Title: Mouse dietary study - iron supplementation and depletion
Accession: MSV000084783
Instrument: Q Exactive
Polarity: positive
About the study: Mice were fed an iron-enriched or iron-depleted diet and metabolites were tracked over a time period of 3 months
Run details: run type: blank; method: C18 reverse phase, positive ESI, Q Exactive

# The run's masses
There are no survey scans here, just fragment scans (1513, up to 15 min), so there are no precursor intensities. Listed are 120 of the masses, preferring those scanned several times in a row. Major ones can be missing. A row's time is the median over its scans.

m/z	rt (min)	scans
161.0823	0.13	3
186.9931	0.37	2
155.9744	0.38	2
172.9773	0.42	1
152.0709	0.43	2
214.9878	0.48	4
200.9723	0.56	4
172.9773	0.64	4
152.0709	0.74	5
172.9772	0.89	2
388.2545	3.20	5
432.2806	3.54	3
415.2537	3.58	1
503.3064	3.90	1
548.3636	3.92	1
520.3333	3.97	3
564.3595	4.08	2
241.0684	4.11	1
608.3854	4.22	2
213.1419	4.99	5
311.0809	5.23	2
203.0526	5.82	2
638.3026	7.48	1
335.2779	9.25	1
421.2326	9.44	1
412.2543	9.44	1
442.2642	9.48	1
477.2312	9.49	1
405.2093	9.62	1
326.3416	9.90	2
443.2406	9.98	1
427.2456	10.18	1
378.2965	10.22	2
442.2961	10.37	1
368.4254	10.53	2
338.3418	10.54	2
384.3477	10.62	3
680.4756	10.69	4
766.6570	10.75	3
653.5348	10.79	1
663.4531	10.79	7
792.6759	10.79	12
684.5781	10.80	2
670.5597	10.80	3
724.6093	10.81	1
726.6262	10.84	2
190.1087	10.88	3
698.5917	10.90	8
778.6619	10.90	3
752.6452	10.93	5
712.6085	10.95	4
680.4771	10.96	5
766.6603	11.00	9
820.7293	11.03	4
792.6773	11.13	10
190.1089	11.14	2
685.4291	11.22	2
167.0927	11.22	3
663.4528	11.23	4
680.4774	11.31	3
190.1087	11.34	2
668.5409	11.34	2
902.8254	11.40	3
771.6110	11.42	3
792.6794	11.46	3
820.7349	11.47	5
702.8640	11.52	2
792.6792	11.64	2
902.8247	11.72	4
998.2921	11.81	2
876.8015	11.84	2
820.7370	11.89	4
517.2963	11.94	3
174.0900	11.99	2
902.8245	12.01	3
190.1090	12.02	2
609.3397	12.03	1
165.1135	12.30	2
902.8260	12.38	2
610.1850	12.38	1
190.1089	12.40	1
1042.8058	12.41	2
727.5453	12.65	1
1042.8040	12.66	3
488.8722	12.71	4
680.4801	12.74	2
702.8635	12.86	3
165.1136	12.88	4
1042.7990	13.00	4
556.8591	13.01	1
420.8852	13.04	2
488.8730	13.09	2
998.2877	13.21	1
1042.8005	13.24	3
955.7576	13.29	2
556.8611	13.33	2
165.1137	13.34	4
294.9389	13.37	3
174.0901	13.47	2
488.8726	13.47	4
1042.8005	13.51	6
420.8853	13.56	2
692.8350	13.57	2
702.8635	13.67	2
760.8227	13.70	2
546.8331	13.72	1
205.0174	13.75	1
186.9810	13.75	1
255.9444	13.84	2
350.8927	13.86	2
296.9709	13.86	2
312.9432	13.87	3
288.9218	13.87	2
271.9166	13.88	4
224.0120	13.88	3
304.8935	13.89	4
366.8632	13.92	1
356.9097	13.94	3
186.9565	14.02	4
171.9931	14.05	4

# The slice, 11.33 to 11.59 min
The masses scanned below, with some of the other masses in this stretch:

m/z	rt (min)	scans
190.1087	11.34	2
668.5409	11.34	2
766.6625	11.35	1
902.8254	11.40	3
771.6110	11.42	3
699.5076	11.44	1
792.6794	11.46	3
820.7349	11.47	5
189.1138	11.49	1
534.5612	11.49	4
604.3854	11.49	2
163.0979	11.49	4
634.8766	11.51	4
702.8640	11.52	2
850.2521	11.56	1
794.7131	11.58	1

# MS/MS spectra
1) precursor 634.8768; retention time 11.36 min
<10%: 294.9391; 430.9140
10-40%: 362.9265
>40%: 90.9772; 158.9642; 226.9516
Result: Likely salt cluster ion.

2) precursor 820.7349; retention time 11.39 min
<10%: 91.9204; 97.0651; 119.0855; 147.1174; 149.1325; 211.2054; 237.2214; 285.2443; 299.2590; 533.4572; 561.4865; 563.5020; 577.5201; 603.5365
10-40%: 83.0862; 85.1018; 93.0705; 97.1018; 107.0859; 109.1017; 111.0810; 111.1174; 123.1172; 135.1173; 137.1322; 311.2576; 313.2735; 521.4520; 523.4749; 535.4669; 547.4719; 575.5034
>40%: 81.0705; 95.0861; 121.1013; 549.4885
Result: triacylglycerol; TG 48:2; C51H94O6; [M+NH4]+.
Peaks: 81.0705 C6H9+; 83.0862 C6H11+; 85.1018 C6H13+; 93.0705 C7H9+; 95.0861 C7H11+; 97.0651 C6H9O+; 97.1018 C7H13+; 107.0859 C8H11+; 109.1017 C8H13+; 111.0810 C7H11O+; 111.1174 C8H15+; 119.0855 C9H11+; 121.1013 C9H13+; 123.1172 C9H15+; 135.1173 C10H15+; 137.1322 C10H17+; 147.1174 C11H15+; 149.1325 C11H17+; 237.2214 C16H29O+; 285.2443 C17H33O3+; 299.2590 C18H35O3+; 313.2735 C19H37O3+; 523.4749 C33H63O4+; 533.4572 C34H61O4+; 547.4719 C35H63O4+; 549.4885 C35H65O4+; 575.5034 C37H67O4+; 577.5201 C37H69O4+; 603.5365 C39H71O4+

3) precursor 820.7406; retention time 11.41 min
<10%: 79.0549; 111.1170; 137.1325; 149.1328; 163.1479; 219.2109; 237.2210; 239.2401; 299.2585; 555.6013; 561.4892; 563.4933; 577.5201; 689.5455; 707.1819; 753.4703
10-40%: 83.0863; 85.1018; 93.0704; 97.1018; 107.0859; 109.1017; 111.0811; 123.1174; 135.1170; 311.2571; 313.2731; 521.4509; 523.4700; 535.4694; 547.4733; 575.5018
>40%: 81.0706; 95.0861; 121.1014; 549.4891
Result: Lipid: TG 48:2 (C51H94O6, [M+NH4]+).
Peaks: 79.0549 C6H7+; 81.0706 C6H9+; 83.0863 C6H11+; 85.1018 C6H13+; 93.0704 C7H9+; 95.0861 C7H11+; 97.1018 C7H13+; 107.0859 C8H11+; 109.1017 C8H13+; 111.0811 C7H11O+; 111.1170 C8H15+; 121.1014 C9H13+; 123.1174 C9H15+; 135.1170 C10H15+; 137.1325 C10H17+; 149.1328 C11H17+; 163.1479 C12H19+; 219.2109 C16H27+; 299.2585 C18H35O3+; 547.4733 C35H63O4+; 549.4891 C35H65O4+; 561.4892 C36H65O4+; 577.5201 C37H69O4+

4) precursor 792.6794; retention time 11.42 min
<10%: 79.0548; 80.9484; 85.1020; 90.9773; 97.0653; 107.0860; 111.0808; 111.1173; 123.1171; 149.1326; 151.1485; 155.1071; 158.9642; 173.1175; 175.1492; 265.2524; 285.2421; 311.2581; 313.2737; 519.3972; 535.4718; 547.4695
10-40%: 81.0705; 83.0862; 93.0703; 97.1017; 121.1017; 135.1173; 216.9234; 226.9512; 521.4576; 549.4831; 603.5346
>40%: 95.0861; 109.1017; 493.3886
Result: Fragments with one fitting formula: 149.1326 C11H17+, 135.1173 C10H15+, 123.1171 C9H15+, 121.1017 C9H13+, 111.1173 C8H15+, 111.0808 C7H11O+, 109.1017 C8H13+, 107.0860 C8H11+, 97.1017 C7H13+, 95.0861 C7H11+, 93.0703 C7H9+, 85.1020 C6H13+, 83.0862 C6H11+, 81.0705 C6H9+, 79.0548 C6H7+.

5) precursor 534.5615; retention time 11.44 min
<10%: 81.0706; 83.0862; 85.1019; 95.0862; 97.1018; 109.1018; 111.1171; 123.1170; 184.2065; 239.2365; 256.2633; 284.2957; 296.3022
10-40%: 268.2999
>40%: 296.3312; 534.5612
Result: C36H72NO+; most likely C36H71NO as [M+H]+. No structure assigned.
Peaks: 83.0862 C6H11+; 85.1019 C6H13+; 95.0862 C7H11+; 97.1018 C7H13+; 109.1018 C8H13+; 111.1171 C8H15+; 256.2633 C16H34NO+; 268.2999 C18H38N+; 296.3312 C20H42N+; 534.5612 C36H72NO+ precursor
Candidates for C36H71NO [M+H]+, with the chance of each: CCCCCCCCC=CCCCCCCCCCCNC(=O)CCCCCCCCCCCCCCC (in silico): 0.15; N-[(Z)-octadec-9-enyl]octadecanamide, CCCCCCCCC=CCCCCCCCCNC(=O)CCCCCCCCCCCCCCCCC: 0.05; other: 0.80

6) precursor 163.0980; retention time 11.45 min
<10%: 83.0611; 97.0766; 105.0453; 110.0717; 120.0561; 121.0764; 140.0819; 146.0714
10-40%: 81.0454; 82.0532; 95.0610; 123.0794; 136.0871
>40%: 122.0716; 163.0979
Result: Ion formula C8H11N4+; adduct and structure open.
Peaks: 81.0454 C4H5N2+ loss of C4H6N2; 95.0610 C5H7N2+ loss of C3H4N2; 97.0766 C5H9N2+ loss of C3H2N2; 110.0717 C5H8N3+ loss of C3H3N; 120.0561 C6H6N3+ loss of C2H5N; 121.0764 C7H9N2+ loss of CH2N2; 122.0716 C6H8N3+ loss of C2H3N; 123.0794 C6H9N3+•; 136.0871 C7H10N3+ loss of HCN; 146.0714 C8H8N3+ loss of NH3; 163.0979 C8H11N4+ precursor

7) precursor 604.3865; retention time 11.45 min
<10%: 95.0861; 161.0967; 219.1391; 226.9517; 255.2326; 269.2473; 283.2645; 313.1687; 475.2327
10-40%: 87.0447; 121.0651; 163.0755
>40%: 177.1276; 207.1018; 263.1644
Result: Tentatively Cc1cc(CCC(=O)OCCOCCOCCOC(=O)CCc2cc(C)c(O)c(C(C)(C)C)c2)cc(C(C)(C)C)c1O (C34H50O8, [M+NH4]+). Class: Benzene and substituted derivatives.
Peaks: 87.0447 C4H7O2+; 121.0651 C8H9O+; 163.0755 C10H11O2+; 177.1276 C12H17O+; 207.1018 C12H15O3+; 219.1391 C14H19O2+; 255.2326 C16H31O2+; 263.1644 C16H23O3+; 269.2473 C17H33O2+
Candidates for C34H50O8 [M+NH4]+, with the chance of each: Cc1cc(CCC(=O)OCCOCCOCCOC(=O)CCc2cc(C)c(O)c(C(C)(C)C)c2)cc(C(C)(C)C)c1O: 0.54; other: 0.46

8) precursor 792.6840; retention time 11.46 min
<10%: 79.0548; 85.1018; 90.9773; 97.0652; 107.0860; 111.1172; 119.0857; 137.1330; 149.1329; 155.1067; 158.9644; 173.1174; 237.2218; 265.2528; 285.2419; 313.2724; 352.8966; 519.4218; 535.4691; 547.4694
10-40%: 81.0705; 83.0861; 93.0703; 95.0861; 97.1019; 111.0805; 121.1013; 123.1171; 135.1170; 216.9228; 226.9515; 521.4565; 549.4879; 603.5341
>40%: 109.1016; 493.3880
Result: Fragments with one fitting formula: 135.1170 C10H15+, 123.1171 C9H15+, 121.1013 C9H13+, 111.1172 C8H15+, 109.1016 C8H13+, 107.0860 C8H11+, 97.1019 C7H13+, 95.0861 C7H11+, 93.0703 C7H9+, 83.0861 C6H11+, 81.0705 C6H9+, 79.0548 C6H7+.

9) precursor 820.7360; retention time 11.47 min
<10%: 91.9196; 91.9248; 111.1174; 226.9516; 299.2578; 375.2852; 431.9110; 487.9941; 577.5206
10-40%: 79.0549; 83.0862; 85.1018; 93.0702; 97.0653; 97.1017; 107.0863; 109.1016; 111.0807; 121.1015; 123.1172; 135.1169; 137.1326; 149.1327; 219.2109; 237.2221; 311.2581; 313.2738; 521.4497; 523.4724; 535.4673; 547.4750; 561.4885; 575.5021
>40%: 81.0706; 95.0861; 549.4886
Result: Lipid: TG 48:2 (C51H94O6, [M+NH4]+). Only the total of carbons and double bonds is known.
Peaks: 79.0549 C6H7+; 81.0706 C6H9+; 83.0862 C6H11+; 85.1018 C6H13+; 93.0702 C7H9+; 95.0861 C7H11+; 97.0653 C6H9O+; 97.1017 C7H13+; 107.0863 C8H11+; 109.1016 C8H13+; 111.0807 C7H11O+; 111.1174 C8H15+; 121.1015 C9H13+; 123.1172 C9H15+; 135.1169 C10H15+; 137.1326 C10H17+; 149.1327 C11H17+; 219.2109 C16H27+; 237.2221 C16H29O+; 311.2581 C19H35O3+; 313.2738 C19H37O3+; 523.4724 C33H63O4+; 547.4750 C35H63O4+; 549.4886 C35H65O4+; 561.4885 C36H65O4+; 577.5206 C37H69O4+

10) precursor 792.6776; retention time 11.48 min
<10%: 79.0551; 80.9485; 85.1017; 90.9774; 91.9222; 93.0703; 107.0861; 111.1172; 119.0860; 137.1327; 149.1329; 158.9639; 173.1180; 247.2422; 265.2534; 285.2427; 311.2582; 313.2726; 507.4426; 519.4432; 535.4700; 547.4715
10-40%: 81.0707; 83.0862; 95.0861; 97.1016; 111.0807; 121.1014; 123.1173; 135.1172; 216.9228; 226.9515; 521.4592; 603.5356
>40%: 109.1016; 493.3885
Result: Fragments with one fitting formula: 173.1180 C9H17O3+, 149.1329 C11H17+, 135.1172 C10H15+, 123.1173 C9H15+, 121.1014 C9H13+, 111.1172 C8H15+, 111.0807 C7H11O+, 109.1016 C8H13+, 107.0861 C8H11+, 97.1016 C7H13+, 95.0861 C7H11+, 93.0703 C7H9+, 85.1017 C6H13+, 83.0862 C6H11+, 81.0707 C6H9+, 79.0551 C6H7+.

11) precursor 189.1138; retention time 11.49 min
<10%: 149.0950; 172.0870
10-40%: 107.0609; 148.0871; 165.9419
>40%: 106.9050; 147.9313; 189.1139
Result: Ion formula probably C10H13N4+. Possibly formed in the source. Much of the strong signal is not assigned to this ion.

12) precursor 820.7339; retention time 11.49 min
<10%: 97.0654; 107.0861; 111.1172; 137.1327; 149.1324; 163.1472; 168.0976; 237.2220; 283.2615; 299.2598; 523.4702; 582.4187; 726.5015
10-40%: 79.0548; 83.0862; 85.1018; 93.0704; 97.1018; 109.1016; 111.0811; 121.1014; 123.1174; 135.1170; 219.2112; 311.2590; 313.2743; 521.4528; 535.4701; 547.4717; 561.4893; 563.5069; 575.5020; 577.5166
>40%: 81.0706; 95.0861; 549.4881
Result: C51H98NO6+; most likely C51H94O6 as [M+NH4]+. No structure assigned. Class: Glycerolipids.
Peaks: 79.0548 C6H7+; 81.0706 C6H9+; 83.0862 C6H11+; 85.1018 C6H13+; 93.0704 C7H9+; 95.0861 C7H11+; 97.0654 C6H9O+; 97.1018 C7H13+; 107.0861 C8H11+; 109.1016 C8H13+; 111.0811 C7H11O+; 111.1172 C8H15+; 121.1014 C9H13+; 123.1174 C9H15+; 135.1170 C10H15+; 137.1327 C10H17+; 149.1324 C11H17+; 219.2112 C16H27+; 237.2220 C16H29O+; 299.2598 C18H35O3+; 311.2590 C19H35O3+; 313.2743 C19H37O3+; 547.4717 C35H63O4+; 549.4881 C35H65O4+; 561.4893 C36H65O4+; 563.5069 C36H67O4+

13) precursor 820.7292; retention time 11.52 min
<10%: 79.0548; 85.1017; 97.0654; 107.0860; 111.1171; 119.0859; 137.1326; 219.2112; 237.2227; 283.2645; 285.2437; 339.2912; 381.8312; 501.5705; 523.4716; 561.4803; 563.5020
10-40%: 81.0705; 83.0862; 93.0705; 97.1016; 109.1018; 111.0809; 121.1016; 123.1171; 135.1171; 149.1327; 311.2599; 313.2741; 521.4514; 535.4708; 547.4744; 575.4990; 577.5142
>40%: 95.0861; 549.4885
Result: Fragments with one fitting formula: 149.1327 C11H17+, 137.1326 C10H17+, 135.1171 C10H15+, 123.1171 C9H15+, 121.1016 C9H13+, 119.0859 C9H11+, 111.1171 C8H15+, 111.0809 C7H11O+, 109.1018 C8H13+, 107.0860 C8H11+, 97.1016 C7H13+, 97.0654 C6H9O+, 95.0861 C7H11+, 93.0705 C7H9+, 85.1017 C6H13+, 83.0862 C6H11+, 81.0705 C6H9+, 79.0548 C6H7+.

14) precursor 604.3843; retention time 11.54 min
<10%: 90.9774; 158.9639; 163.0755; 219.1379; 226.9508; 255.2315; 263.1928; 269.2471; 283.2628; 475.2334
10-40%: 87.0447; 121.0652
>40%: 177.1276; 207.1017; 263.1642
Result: Tentatively Cc1cc(CCC(=O)OCCOCCOCCOC(=O)CCc2cc(C)c(O)c(C(C)(C)C)c2)cc(C(C)(C)C)c1O (C34H50O8, [M+NH4]+). Class: Benzene and substituted derivatives.
Peaks: 87.0447 C4H7O2+; 121.0652 C8H9O+; 163.0755 C10H11O2+; 177.1276 C12H17O+; 207.1017 C12H15O3+; 219.1379 C14H19O2+; 263.1642 C16H23O3+
Candidates for C34H50O8 [M+NH4]+, with the chance of each: Cc1cc(CCC(=O)OCCOCCOCCOC(=O)CCc2cc(C)c(O)c(C(C)(C)C)c2)cc(C(C)(C)C)c1O: 0.54; other: 0.46

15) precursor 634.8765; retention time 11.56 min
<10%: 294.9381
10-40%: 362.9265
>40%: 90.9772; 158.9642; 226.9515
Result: Likely salt cluster ion.

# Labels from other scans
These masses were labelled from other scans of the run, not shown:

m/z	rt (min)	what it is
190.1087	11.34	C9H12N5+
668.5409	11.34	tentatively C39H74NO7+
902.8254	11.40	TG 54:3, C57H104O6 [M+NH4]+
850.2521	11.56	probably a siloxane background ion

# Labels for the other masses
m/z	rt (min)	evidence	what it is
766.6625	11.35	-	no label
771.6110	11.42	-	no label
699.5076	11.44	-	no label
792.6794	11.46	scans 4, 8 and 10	no label
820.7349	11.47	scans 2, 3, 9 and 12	TG 48:2, C51H94O6 [M+NH4]+
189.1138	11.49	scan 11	tentatively C10H13N4+ (the spectrum may be mixed)
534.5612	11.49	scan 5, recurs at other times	probably C36H71NO [M+H]+ (perhaps background, or a peak's tail)
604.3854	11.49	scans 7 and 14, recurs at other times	tentatively Cc1cc(CCC(=O)OCCOCCOCCOC(=O)CCc2cc(C)c(O)c(C(C)(C)C)c2)cc(C(C)(C)C)c1O, C34H50O8 [M+NH4]+, usually a lab contaminant (perhaps background, or a peak's tail)
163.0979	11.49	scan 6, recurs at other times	C8H11N4+ (perhaps background, or a peak's tail)
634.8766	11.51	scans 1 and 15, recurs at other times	probably a salt cluster ion (perhaps background, or a peak's tail)
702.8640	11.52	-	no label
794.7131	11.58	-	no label